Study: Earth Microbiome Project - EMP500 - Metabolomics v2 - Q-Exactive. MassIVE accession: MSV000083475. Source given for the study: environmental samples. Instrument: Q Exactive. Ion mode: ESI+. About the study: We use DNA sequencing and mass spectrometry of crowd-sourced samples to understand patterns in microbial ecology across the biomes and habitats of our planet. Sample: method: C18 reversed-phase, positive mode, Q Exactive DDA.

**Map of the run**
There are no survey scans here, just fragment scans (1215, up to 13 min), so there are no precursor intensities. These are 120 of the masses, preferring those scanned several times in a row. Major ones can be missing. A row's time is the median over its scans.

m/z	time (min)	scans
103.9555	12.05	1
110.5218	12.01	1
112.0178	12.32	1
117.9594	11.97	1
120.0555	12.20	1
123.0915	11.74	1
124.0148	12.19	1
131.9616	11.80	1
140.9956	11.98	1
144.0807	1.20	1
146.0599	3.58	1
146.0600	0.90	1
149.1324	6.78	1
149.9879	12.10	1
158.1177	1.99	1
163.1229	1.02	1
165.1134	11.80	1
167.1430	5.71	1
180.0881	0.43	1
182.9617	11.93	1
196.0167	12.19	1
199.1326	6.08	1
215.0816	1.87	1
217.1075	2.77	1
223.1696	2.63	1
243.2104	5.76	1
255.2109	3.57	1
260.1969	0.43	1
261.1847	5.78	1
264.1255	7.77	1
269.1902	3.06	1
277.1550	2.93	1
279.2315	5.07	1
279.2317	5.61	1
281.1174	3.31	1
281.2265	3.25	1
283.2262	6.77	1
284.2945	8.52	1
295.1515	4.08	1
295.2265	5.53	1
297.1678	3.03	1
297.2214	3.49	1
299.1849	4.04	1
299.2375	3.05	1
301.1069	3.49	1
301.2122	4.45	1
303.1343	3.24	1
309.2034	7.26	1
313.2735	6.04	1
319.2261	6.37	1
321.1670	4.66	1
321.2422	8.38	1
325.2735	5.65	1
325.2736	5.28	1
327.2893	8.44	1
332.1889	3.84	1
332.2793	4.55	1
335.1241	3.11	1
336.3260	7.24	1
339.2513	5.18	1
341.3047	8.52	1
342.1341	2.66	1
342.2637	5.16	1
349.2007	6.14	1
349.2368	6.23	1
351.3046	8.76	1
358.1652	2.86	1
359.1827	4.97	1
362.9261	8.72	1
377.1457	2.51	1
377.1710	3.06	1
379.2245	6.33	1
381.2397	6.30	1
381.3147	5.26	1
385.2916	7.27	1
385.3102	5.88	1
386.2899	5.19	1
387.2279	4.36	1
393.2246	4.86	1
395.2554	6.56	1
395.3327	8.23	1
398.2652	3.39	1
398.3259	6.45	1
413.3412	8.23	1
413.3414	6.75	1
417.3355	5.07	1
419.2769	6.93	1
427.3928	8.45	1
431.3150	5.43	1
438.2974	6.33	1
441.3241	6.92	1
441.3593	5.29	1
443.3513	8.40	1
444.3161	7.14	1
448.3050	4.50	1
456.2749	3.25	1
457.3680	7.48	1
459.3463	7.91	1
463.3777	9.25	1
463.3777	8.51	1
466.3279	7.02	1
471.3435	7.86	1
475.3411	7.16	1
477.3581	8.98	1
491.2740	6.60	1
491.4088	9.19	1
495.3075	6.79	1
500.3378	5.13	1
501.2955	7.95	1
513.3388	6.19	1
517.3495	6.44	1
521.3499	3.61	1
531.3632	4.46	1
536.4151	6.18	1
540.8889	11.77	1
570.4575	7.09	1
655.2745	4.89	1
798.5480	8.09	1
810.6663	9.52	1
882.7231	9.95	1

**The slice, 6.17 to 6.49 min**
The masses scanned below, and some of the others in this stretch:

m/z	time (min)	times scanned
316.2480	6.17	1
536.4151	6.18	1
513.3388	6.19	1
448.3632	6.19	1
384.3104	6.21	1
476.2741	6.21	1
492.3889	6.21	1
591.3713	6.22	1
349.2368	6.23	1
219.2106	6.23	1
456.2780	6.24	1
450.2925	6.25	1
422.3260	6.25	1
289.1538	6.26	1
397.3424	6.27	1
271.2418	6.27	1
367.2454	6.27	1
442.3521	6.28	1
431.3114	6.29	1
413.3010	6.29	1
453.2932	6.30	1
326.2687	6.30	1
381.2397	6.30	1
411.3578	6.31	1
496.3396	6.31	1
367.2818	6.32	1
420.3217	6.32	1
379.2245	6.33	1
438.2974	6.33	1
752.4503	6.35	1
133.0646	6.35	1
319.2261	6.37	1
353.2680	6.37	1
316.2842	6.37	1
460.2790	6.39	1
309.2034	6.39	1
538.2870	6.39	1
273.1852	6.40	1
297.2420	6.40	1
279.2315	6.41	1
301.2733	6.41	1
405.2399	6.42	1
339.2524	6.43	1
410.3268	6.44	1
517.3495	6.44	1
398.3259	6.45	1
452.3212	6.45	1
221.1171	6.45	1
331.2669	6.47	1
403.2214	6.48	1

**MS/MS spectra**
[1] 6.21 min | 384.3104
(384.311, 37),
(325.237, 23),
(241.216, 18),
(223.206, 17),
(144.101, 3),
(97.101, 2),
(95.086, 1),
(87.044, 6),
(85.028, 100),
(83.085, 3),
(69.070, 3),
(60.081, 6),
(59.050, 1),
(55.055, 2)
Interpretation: CAR 15:1, C22H41NO4, [M+H]+; acylcarnitine by its class-specific fragments. The chain is known only by its carbons and double bonds.
Peak assignments: m/z 60.081 C3H10N+; m/z 85.028 C4H5O2+; m/z 87.044 C4H7O2+; m/z 223.206 C15H27O+; m/z 241.216 C15H29O2+; m/z 325.237 C19H33O4+ (C3H9N lost); m/z 384.311 C22H42NO4+ precursor

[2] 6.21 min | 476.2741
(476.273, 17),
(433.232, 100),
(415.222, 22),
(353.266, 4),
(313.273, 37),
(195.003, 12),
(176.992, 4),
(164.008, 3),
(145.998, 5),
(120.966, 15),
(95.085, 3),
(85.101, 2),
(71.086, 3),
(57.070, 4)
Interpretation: C21H44NO7P, seen as [M+Na]+: LPE 16:0. The spectrum gives chain length, not branching or attachment site. (lysophosphatidylethanolamine).
Peak assignments: m/z 57.070 C4H9+; m/z 71.086 C5H11+; m/z 85.101 C6H13+; m/z 95.085 C7H11+; m/z 145.998 C2H6NNaO3P+; m/z 164.008 C2H8NNaO4P+; m/z 176.992 C3H7NaO5P+; m/z 195.003 C3H9NaO6P+; m/z 313.273 C19H37O3+; m/z 353.266 C19H38NaO4+; m/z 415.222 C19H37NaO6P+ (C2H7NO lost); m/z 433.232 C19H39NaO7P+ (C2H5N lost); m/z 476.273 C21H44NNaO7P+ precursor

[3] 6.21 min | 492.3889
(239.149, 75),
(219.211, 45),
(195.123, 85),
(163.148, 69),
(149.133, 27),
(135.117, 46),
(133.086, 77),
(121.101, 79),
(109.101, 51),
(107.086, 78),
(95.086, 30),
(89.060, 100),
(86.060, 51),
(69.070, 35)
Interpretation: Ion formula C26H54NO7+; adduct and structure open. Estimated probability 0.93.
Peak assignments: m/z 69.070 C5H9+; m/z 95.086 C7H11+; m/z 107.086 C8H11+; m/z 109.101 C8H13+; m/z 121.101 C9H13+; m/z 135.117 C10H15+; m/z 149.133 C11H17+; m/z 163.148 C12H19+; m/z 195.123 C8H19O5+; m/z 219.211 C16H27+; m/z 239.149 C10H23O6+

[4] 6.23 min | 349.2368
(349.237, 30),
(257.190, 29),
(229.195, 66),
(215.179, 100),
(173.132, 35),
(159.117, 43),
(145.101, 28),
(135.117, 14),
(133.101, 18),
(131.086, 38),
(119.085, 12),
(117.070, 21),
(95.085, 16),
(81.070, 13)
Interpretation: Ion formula C21H33O4+; adduct and structure open. Estimated probability 1.00.
Peak assignments: m/z 81.070 C6H9+; m/z 95.085 C7H11+; m/z 117.070 C9H9+; m/z 119.085 C9H11+; m/z 131.086 C10H11+; m/z 133.101 C10H13+; m/z 135.117 C10H15+; m/z 145.101 C11H13+; m/z 159.117 C12H15+; m/z 173.132 C13H17+; m/z 215.179 C16H23+; m/z 229.195 C17H25+; m/z 257.190 C18H25O+ (C3H8O3 lost); m/z 349.237 C21H33O4+ precursor

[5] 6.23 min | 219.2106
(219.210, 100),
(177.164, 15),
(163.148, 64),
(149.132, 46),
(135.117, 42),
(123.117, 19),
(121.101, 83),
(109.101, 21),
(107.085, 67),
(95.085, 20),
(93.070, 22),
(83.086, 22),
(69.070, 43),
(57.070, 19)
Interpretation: Ion formula C16H27+; adduct and structure open. Estimated probability 1.00.
Peak assignments: m/z 57.070 C4H9+; m/z 69.070 C5H9+; m/z 83.086 C6H11+; m/z 93.070 C7H9+; m/z 95.085 C7H11+; m/z 107.085 C8H11+; m/z 109.101 C8H13+; m/z 121.101 C9H13+ (C7H14 lost); m/z 123.117 C9H15+ (C7H12 lost); m/z 135.117 C10H15+ (C6H12 lost); m/z 149.132 C11H17+ (C5H10 lost); m/z 163.148 C12H19+ (C4H8 lost); m/z 177.164 C13H21+ (C3H6 lost); m/z 219.210 C16H27+ precursor

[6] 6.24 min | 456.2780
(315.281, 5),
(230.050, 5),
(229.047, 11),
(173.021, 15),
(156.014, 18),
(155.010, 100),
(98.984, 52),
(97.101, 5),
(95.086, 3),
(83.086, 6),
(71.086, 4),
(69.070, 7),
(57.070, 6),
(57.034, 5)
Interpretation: Fragments with one fitting formula: 97.101 C7H13+, 83.086 C6H11+, 69.070 C5H9+, 57.070 C4H9+, 57.034 C3H5O+. No formula scored well. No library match.

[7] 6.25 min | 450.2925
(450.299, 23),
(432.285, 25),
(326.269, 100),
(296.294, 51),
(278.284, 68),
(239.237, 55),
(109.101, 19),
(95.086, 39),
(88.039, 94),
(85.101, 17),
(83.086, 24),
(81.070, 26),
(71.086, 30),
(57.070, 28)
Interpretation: Fragments with one fitting formula: 109.101 C8H13+, 95.086 C7H11+, 88.039 C3H6NO2+, 85.101 C6H13+, 83.086 C6H11+, 81.070 C6H9+, 71.086 C5H11+, 57.070 C4H9+. No formula scored well. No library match.

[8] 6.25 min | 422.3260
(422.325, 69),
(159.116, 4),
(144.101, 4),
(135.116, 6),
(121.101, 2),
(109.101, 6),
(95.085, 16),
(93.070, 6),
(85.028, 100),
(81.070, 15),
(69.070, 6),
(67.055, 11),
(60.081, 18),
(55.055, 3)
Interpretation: Ion formula C25H44NO4+; adduct and structure open. Estimated probability 1.00. Class: Fatty Acyls.
Peak assignments: m/z 60.081 C3H10N+; m/z 67.055 C5H7+; m/z 69.070 C5H9+; m/z 81.070 C6H9+; m/z 85.028 C4H5O2+; m/z 93.070 C7H9+; m/z 95.085 C7H11+; m/z 109.101 C8H13+; m/z 135.116 C10H15+; m/z 422.325 C25H44NO4+ precursor

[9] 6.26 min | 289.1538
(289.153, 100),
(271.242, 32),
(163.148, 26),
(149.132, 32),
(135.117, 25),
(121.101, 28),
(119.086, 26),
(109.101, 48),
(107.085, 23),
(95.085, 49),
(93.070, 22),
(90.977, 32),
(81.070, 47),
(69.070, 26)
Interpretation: [M+Na]+ of C12H27O4P, probably Tributyl phosphate, CCCCOP(=O)(OCCCC)OCCCC. A better scan would help confirm this. Estimated probability 0.73.
Peak assignments: m/z 69.070 C5H9+; m/z 81.070 C6H9+; m/z 93.070 C7H9+; m/z 95.085 C7H11+; m/z 107.085 C8H11+; m/z 109.101 C8H13+; m/z 119.086 C9H11+; m/z 121.101 C9H13+; m/z 135.117 C10H15+; m/z 149.132 C11H17+; m/z 289.153 C12H27NaO4P+ precursor
Possible structures for C12H27O4P [M+Na]+ (probability): Tributyl phosphate, CCCCOP(=O)(OCCCC)OCCCC (0.73); none of these (0.27)

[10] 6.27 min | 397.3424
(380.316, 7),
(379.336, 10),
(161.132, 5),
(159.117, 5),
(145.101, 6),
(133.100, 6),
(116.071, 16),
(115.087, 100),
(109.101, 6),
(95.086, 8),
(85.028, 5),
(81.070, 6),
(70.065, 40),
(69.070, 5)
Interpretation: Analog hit: FA 16:1 amide of ornithine | [M+H]+ | delta +28.0313 | +C2H4. (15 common, 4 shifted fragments) Likely C23H44N2O3, observed as [M+H]+. Likely change: C2H4 more (chain two carbons longer, or two methyls). The link is tentative.
Peak assignments: m/z 69.070 C5H9+; m/z 70.065 C4H8N+; m/z 81.070 C6H9+; m/z 95.086 C7H11+; m/z 109.101 C8H13+; m/z 115.087 C5H11N2O+; m/z 116.071 C5H10NO2+; m/z 145.101 C11H13+; m/z 159.117 C12H15+; m/z 161.132 C12H17+; m/z 380.316 C23H42NO3+ (NH3 lost)

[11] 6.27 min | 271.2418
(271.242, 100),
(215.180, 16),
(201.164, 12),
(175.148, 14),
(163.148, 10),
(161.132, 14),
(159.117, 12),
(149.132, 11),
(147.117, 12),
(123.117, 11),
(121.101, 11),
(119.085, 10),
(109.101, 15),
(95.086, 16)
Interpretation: Ion formula C20H31+; adduct and structure open. Estimated probability 1.00.
Peak assignments: m/z 95.086 C7H11+; m/z 109.101 C8H13+; m/z 119.085 C9H11+; m/z 121.101 C9H13+; m/z 123.117 C9H15+; m/z 147.117 C11H15+; m/z 149.132 C11H17+; m/z 159.117 C12H15+; m/z 161.132 C12H17+; m/z 163.148 C12H19+; m/z 175.148 C13H19+ (C7H12 lost); m/z 201.164 C15H21+ (C5H10 lost); m/z 215.180 C16H23+ (C4H8 lost); m/z 271.242 C20H31+ precursor

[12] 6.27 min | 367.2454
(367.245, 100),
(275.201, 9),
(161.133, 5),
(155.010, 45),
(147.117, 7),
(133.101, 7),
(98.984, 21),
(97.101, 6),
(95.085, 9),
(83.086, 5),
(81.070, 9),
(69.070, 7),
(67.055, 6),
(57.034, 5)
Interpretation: Tentative composition C19H36NaO5+. This ion alone may not settle the call. Estimated probability 0.85.
Peak assignments: m/z 57.034 C3H5O+; m/z 67.055 C5H7+; m/z 69.070 C5H9+; m/z 81.070 C6H9+; m/z 83.086 C6H11+; m/z 95.085 C7H11+; m/z 97.101 C7H13+; m/z 133.101 C10H13+; m/z 147.117 C11H15+; m/z 161.133 C12H17+; m/z 275.201 C18H27O2+; m/z 367.245 C19H36NaO5+ precursor

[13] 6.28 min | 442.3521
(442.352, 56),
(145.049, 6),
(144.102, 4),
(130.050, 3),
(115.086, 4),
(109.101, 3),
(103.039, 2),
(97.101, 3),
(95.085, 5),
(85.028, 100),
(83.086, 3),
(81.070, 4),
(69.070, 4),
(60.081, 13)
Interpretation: CAR 18:1;O, C25H47NO5, [M+H]+; acylcarnitine by its class-specific fragments.
Peak assignments: m/z 60.081 C3H10N+; m/z 81.070 C6H9+; m/z 85.028 C4H5O2+; m/z 95.085 C7H11+; m/z 144.102 C7H14NO2+; m/z 145.049 C6H9O4+; m/z 442.352 C25H48NO5+ precursor

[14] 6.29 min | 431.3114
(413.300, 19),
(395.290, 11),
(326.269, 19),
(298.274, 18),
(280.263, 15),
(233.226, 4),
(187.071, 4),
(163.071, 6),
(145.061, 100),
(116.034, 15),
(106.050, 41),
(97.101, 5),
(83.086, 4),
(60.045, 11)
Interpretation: C22H43N2O6+; most likely C22H42N2O6 as [M+H]+. No structure assigned. Estimated probability 0.99. Class: Carboxylic acids and derivatives.
Peak assignments: m/z 60.045 C2H6NO+; m/z 83.086 C6H11+; m/z 97.101 C7H13+; m/z 106.050 C3H8NO3+; m/z 116.034 C4H6NO3+; m/z 145.061 C5H9N2O3+; m/z 163.071 C5H11N2O4+; m/z 187.071 C7H11N2O4+; m/z 233.226 C17H29+; m/z 280.263 C18H34NO+; m/z 298.274 C18H36NO2+; m/z 326.269 C19H36NO3+; m/z 395.290 C22H39N2O4+ (2 H2O lost); m/z 413.300 C22H41N2O5+ (H2O lost)

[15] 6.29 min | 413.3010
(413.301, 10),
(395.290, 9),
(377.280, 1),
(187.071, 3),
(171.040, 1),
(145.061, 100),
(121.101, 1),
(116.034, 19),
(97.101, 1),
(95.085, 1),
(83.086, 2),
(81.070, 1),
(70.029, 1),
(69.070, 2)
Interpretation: Appears at about the same time as scan 14, and the two masses fit one molecule, C22H42N2O6, as [M+H]+ there and [M+H-H2O]+ here. That would make the ion C22H41N2O5+.
Peak assignments: m/z 116.034 C4H6NO3+; m/z 145.061 C5H9N2O3+; m/z 395.290 C22H39N2O4+ (H2O lost); m/z 413.301 C22H41N2O5+ precursor

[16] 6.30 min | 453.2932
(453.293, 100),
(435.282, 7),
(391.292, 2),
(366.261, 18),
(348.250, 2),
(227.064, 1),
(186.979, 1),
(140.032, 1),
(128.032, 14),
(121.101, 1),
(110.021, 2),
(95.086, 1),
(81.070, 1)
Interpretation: Elutes with scan 14, and the two masses fit one molecule, C22H42N2O6, as [M+H]+ there and [M+Na]+ here. That would make the ion C22H42N2NaO6+.
Peak assignments: m/z 81.070 C6H9+; m/z 110.021 C3H5NNaO2+; m/z 121.101 C9H13+; m/z 128.032 C3H7NNaO3+; m/z 140.032 C4H7NNaO3+; m/z 227.064 C7H12N2NaO5+; m/z 348.250 C19H35NNaO3+; m/z 366.261 C19H37NNaO4+ (C3H5NO2 lost); m/z 391.292 C21H40N2NaO3+ (CH2O3 lost); m/z 435.282 C22H40N2NaO5+ (H2O lost); m/z 453.293 C22H42N2NaO6+ precursor
Possible structures for C22H42N2O6 [M+Na]+ (probability): N-3-hydroxy-13-methyl-hexadecanoyl glycyl-serine, CC(C)CCCCCCCCCCCC(O)CC(=O)NCC(=O)NC(CO)C(=O)O (0.44); CCCCCCCCCCCCCCC(O)CC(=O)NCC(=O)NC(CO)C(=O)O (in silico) (0.05); none of these (0.51)

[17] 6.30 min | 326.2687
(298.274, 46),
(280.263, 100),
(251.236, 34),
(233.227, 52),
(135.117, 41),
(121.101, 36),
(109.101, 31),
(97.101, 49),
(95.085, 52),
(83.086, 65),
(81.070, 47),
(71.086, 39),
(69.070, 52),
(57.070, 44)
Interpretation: Ion formula C19H36NO3+; adduct and structure open. Estimated probability 1.00. Class: Carboxylic acids and derivatives.
Peak assignments: m/z 57.070 C4H9+; m/z 69.070 C5H9+; m/z 71.086 C5H11+; m/z 81.070 C6H9+; m/z 83.086 C6H11+; m/z 95.085 C7H11+; m/z 97.101 C7H13+; m/z 109.101 C8H13+; m/z 121.101 C9H13+; m/z 135.117 C10H15+; m/z 233.227 C17H29+ (C2H7NO3 lost); m/z 280.263 C18H34NO+ (CH2O2 lost); m/z 298.274 C18H36NO2+ (CO lost)

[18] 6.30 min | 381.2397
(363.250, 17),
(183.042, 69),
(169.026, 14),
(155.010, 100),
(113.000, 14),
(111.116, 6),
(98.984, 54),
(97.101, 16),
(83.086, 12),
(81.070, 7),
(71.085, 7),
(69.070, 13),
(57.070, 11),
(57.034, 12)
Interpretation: Tentative composition C18H38O6P+. Estimated probability 0.65.
Peak assignments: m/z 57.034 C3H5O+; m/z 57.070 C4H9+; m/z 69.070 C5H9+; m/z 71.085 C5H11+; m/z 81.070 C6H9+; m/z 83.086 C6H11+; m/z 97.101 C7H13+; m/z 98.984 H4O4P+; m/z 111.116 C8H15+; m/z 113.000 CH6O4P+; m/z 155.010 C3H8O5P+; m/z 169.026 C4H10O5P+; m/z 183.042 C5H12O5P+

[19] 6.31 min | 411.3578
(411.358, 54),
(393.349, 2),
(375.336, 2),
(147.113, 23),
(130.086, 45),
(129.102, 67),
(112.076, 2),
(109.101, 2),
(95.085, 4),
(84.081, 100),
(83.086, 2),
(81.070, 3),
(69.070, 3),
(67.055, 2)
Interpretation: C24H47N2O3+; most likely C24H46N2O3 as [M+H]+. No structure assigned. Estimated probability 1.00. Class: Carboxylic acids and derivatives.
Peak assignments: m/z 84.081 C5H10N+; m/z 129.102 C6H13N2O+; m/z 130.086 C6H12NO2+; m/z 147.113 C6H15N2O2+; m/z 411.358 C24H47N2O3+ precursor

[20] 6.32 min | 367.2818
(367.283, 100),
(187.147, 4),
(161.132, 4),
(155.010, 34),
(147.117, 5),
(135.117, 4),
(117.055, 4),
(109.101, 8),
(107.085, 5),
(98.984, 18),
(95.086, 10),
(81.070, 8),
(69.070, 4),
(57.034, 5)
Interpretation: C20H40NaO4+; most likely C20H40O4 as [M+Na]+. No structure assigned. This ion alone may not settle the call. Estimated probability 0.83.
Peak assignments: m/z 57.034 C3H5O+; m/z 69.070 C5H9+; m/z 81.070 C6H9+; m/z 95.086 C7H11+; m/z 107.085 C8H11+; m/z 109.101 C8H13+; m/z 117.055 C5H9O3+; m/z 135.117 C10H15+; m/z 147.117 C11H15+; m/z 161.132 C12H17+; m/z 187.147 C14H19+; m/z 367.283 C20H40NaO4+ precursor

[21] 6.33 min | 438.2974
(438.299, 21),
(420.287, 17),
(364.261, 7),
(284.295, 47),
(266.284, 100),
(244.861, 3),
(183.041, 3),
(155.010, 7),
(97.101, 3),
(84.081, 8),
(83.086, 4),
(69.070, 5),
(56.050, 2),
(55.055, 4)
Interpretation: [M+H]+ of LPE O-16:1, C21H44NO6P; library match, given at the level the spectrum supports. Double-bond position and branching are not determined. (ether lysophosphatidylethanolamine).
Peak assignments: m/z 83.086 C6H11+; m/z 84.081 C5H10N+; m/z 97.101 C7H13+; m/z 155.010 C3H8O5P+; m/z 266.284 C18H36N+; m/z 284.295 C18H38NO+; m/z 364.261 C18H39NO4P+ (C3H6O2 lost); m/z 420.287 C21H43NO5P+ (H2O lost); m/z 438.299 C21H45NO6P+ precursor

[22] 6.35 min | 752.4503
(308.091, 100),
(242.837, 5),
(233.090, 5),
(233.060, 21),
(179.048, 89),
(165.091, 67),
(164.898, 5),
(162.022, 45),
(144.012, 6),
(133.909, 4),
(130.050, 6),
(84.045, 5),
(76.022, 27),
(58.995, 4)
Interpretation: Ion formula C39H66N3O9S+; adduct and structure open. Estimated probability 0.93.
Peak assignments: m/z 58.995 C2H3S+; m/z 76.022 C2H6NS+; m/z 84.045 C4H6NO+; m/z 130.050 C5H8NO3+; m/z 144.012 C5H6NO2S+; m/z 162.022 C5H8NO3S+; m/z 165.091 C10H13O2+; m/z 233.060 C16H9O2+

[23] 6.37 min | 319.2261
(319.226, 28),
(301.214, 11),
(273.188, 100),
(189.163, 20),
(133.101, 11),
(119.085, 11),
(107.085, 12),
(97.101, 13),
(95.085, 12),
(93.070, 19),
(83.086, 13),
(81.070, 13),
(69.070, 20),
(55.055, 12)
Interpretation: Tentative composition C20H31O3+. Estimated probability 0.68.
Peak assignments: m/z 55.055 C4H7+; m/z 69.070 C5H9+; m/z 81.070 C6H9+; m/z 83.086 C6H11+; m/z 93.070 C7H9+; m/z 95.085 C7H11+; m/z 97.101 C7H13+; m/z 107.085 C8H11+; m/z 119.085 C9H11+; m/z 133.101 C10H13+; m/z 189.163 C14H21+; m/z 319.226 C20H31O3+ precursor

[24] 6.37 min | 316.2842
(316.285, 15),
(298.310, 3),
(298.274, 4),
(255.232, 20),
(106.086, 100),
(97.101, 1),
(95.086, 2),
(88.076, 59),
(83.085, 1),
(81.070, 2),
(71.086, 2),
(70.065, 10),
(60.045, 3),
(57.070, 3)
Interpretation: [M+H]+ of C18H37NO3; probably N,N-bis(2-hydroxyethyl)tetradecanamide, CCCCCCCCCCCCCC(=O)N(CCO)CCO or a near isomer. Estimated probability 0.73. Class: Fatty Acyls.
Peak assignments: m/z 70.065 C4H8N+; m/z 88.076 C4H10NO+; m/z 106.086 C4H12NO2+; m/z 255.232 C16H31O2+ (C2H7NO lost); m/z 316.285 C18H38NO3+ precursor

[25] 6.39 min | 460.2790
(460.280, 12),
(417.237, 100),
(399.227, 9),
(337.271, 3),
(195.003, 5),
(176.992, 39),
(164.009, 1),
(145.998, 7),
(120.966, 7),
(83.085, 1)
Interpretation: Comes out with scan 21, and the two masses fit one molecule, C21H44NO6P, as [M+H]+ there and [M+Na]+ here. Tentatively the lipid LPE O-16:1 (C21H44NO6P, [M+Na]+). Estimated probability 0.54.
Peak assignments: m/z 145.998 C2H6NNaO3P+; m/z 176.992 C3H7NaO5P+; m/z 195.003 C3H9NaO6P+; m/z 399.227 C19H37NaO5P+ (C2H7NO lost); m/z 417.237 C19H39NaO6P+ (C2H5N lost); m/z 460.280 C21H44NNaO6P+ precursor

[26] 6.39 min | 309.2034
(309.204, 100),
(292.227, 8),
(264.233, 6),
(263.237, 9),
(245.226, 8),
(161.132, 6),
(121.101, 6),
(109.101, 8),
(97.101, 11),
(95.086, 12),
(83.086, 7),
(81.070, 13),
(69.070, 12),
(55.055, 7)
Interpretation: C16H30NaO4+; most likely C16H30O4 as [M+Na]+. No structure assigned. Estimated probability 0.71.
Peak assignments: m/z 55.055 C4H7+; m/z 69.070 C5H9+; m/z 81.070 C6H9+; m/z 83.086 C6H11+; m/z 95.086 C7H11+; m/z 97.101 C7H13+; m/z 109.101 C8H13+; m/z 121.101 C9H13+; m/z 161.132 C12H17+; m/z 309.204 C16H30NaO4+ precursor

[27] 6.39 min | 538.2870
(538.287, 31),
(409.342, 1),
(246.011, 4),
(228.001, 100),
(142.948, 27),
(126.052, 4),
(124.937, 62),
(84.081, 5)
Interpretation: Ranked ion formulas (unconfirmed): C25H50NO5P2S+ 0.11. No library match.

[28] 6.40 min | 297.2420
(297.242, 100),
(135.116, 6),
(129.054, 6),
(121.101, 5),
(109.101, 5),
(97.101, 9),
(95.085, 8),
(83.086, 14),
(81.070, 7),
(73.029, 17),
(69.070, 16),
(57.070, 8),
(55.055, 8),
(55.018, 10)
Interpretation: Ion formula C18H33O3+; adduct and structure open. Estimated probability 1.00. Class: Glycerolipids.
Peak assignments: m/z 55.018 C3H3O+; m/z 55.055 C4H7+; m/z 57.070 C4H9+; m/z 69.070 C5H9+; m/z 73.029 C3H5O2+; m/z 81.070 C6H9+; m/z 83.086 C6H11+; m/z 95.085 C7H11+; m/z 97.101 C7H13+; m/z 109.101 C8H13+; m/z 121.101 C9H13+; m/z 129.054 C6H9O3+; m/z 135.116 C10H15+; m/z 297.242 C18H33O3+ precursor

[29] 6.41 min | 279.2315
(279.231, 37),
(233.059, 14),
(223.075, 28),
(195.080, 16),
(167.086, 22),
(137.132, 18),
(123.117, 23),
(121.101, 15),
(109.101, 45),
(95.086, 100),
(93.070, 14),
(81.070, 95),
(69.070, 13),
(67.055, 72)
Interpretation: Ion formula C18H31O2+; adduct and structure open. Estimated probability 1.00. Class: Fatty Acyls.
Peak assignments: m/z 67.055 C5H7+; m/z 69.070 C5H9+; m/z 81.070 C6H9+; m/z 93.070 C7H9+; m/z 95.086 C7H11+; m/z 109.101 C8H13+; m/z 121.101 C9H13+; m/z 123.117 C9H15+; m/z 137.132 C10H17+; m/z 279.231 C18H31O2+ precursor

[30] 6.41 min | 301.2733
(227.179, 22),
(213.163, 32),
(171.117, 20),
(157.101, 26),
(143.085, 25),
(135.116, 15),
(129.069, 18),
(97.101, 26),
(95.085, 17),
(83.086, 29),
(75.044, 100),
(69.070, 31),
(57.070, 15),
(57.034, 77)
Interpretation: C18H37O3+; most likely C18H36O3 as [M+H]+. No structure assigned. Estimated probability 0.90.
Peak assignments: m/z 57.034 C3H5O+; m/z 57.070 C4H9+; m/z 69.070 C5H9+; m/z 75.044 C3H7O2+; m/z 83.086 C6H11+; m/z 95.085 C7H11+; m/z 97.101 C7H13+; m/z 135.116 C10H15+

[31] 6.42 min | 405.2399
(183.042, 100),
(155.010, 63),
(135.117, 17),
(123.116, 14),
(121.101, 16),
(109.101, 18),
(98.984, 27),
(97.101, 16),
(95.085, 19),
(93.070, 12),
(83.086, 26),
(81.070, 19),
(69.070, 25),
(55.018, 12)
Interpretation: Fragments with one fitting formula: 135.117 C10H15+, 123.116 C9H15+, 121.101 C9H13+, 109.101 C8H13+, 97.101 C7H13+, 95.085 C7H11+, 93.070 C7H9+, 83.086 C6H11+, 81.070 C6H9+, 69.070 C5H9+, 55.018 C3H3O+. Ranked ion formulas (unconfirmed): C20H38O6P+ 0.42. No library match.

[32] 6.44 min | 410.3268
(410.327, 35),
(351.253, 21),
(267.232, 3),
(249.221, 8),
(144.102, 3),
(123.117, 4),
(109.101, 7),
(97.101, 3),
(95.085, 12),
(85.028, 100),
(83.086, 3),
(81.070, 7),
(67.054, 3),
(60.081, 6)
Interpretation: CAR 17:2, C24H43NO4, [M+H]+; acylcarnitine by its class-specific fragments. Double-bond position and branching are not determined.
Peak assignments: m/z 60.081 C3H10N+; m/z 81.070 C6H9+; m/z 85.028 C4H5O2+; m/z 95.085 C7H11+; m/z 109.101 C8H13+; m/z 123.117 C9H15+; m/z 249.221 C17H29O+; m/z 351.253 C21H35O4+ (C3H9N lost); m/z 410.327 C24H44NO4+ precursor

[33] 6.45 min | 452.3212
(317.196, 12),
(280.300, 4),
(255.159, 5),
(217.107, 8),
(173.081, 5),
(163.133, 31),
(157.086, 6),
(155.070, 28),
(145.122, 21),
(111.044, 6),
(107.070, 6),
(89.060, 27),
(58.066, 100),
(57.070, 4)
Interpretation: Ion formula C22H46NO8+; adduct and structure open. Estimated probability 0.94.
Peak assignments: m/z 89.060 C4H9O2+; m/z 107.070 C4H11O3+; m/z 111.044 C6H7O2+; m/z 145.122 C8H17O2+; m/z 155.070 C8H11O3+; m/z 157.086 C8H13O3+; m/z 163.133 C8H19O3+; m/z 173.081 C8H13O4+; m/z 217.107 C10H17O5+

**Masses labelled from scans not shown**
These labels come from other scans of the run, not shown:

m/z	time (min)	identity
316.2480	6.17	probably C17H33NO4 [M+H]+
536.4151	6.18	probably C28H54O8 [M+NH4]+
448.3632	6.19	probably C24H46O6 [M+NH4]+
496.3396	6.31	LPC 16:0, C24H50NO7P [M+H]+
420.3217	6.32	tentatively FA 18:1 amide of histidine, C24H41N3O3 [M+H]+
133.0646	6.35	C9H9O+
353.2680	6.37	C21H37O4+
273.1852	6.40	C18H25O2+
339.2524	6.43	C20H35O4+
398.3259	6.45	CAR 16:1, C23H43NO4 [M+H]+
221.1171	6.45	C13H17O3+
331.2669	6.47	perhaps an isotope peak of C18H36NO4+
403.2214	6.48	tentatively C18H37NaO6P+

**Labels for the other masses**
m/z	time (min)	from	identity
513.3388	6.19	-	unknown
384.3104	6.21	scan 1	CAR 15:1, C22H41NO4 [M+H]+
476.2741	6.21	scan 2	putatively LPE 16:0, C21H44NO7P [M+Na]+
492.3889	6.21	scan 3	C26H54NO7+
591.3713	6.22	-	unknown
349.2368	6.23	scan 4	C21H33O4+
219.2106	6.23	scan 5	C16H27+
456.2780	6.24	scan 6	unknown
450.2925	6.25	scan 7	unknown
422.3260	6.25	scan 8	C25H44NO4+
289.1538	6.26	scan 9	likely Tributyl phosphate, C12H27O4P [M+Na]+, usually a lab contaminant
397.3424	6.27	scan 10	probably C23H44N2O3 [M+H]+
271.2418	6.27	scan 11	C20H31+
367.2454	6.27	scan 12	tentatively C19H36NaO5+
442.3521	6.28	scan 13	CAR 18:1;O, C25H47NO5 [M+H]+
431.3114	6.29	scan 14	probably C22H42N2O6 [M+H]+
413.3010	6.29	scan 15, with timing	probably [M+H-H2O]+ of the molecule that gives 431.3114 (C22H42N2O6)
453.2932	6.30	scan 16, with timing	probably [M+Na]+ of the molecule that gives 431.3114 (C22H42N2O6)
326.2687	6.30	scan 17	C19H36NO3+
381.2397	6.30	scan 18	tentatively C18H38O6P+
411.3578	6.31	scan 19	probably C24H46N2O3 [M+H]+
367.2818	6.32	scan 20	probably C20H40O4 [M+Na]+
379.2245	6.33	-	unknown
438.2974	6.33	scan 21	putatively LPE O-16:1, C21H44NO6P [M+H]+
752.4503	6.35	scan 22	C39H66N3O9S+
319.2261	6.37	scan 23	tentatively C20H31O3+
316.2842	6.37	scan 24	likely N,N-bis(2-hydroxyethyl)tetradecanamide or an isomer, C18H37NO3 [M+H]+, usually a lab contaminant
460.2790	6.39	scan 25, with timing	probably [M+Na]+ of the molecule that gives 438.2974 (putatively LPE O-16:1)
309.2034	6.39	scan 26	probably C16H30O4 [M+Na]+
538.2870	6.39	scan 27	unknown
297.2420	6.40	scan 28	C18H33O3+
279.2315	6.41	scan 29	C18H31O2+
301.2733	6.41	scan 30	probably C18H36O3 [M+H]+
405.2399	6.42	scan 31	unknown
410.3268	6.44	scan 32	CAR 17:2, C24H43NO4 [M+H]+
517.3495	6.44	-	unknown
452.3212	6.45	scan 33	C22H46NO8+

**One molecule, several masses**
- At 6.29 min, 3 masses probably come from one molecule, C22H42N2O6: 431.3114 [M+H]+, 453.2932 [M+Na]+ and 413.3010 [M+H-H2O]+.
- At 6.33 min, 2 masses probably come from one molecule, putatively LPE O-16:1 (C21H44NO6P): 438.2974 [M+H]+ and 460.2790 [M+Na]+.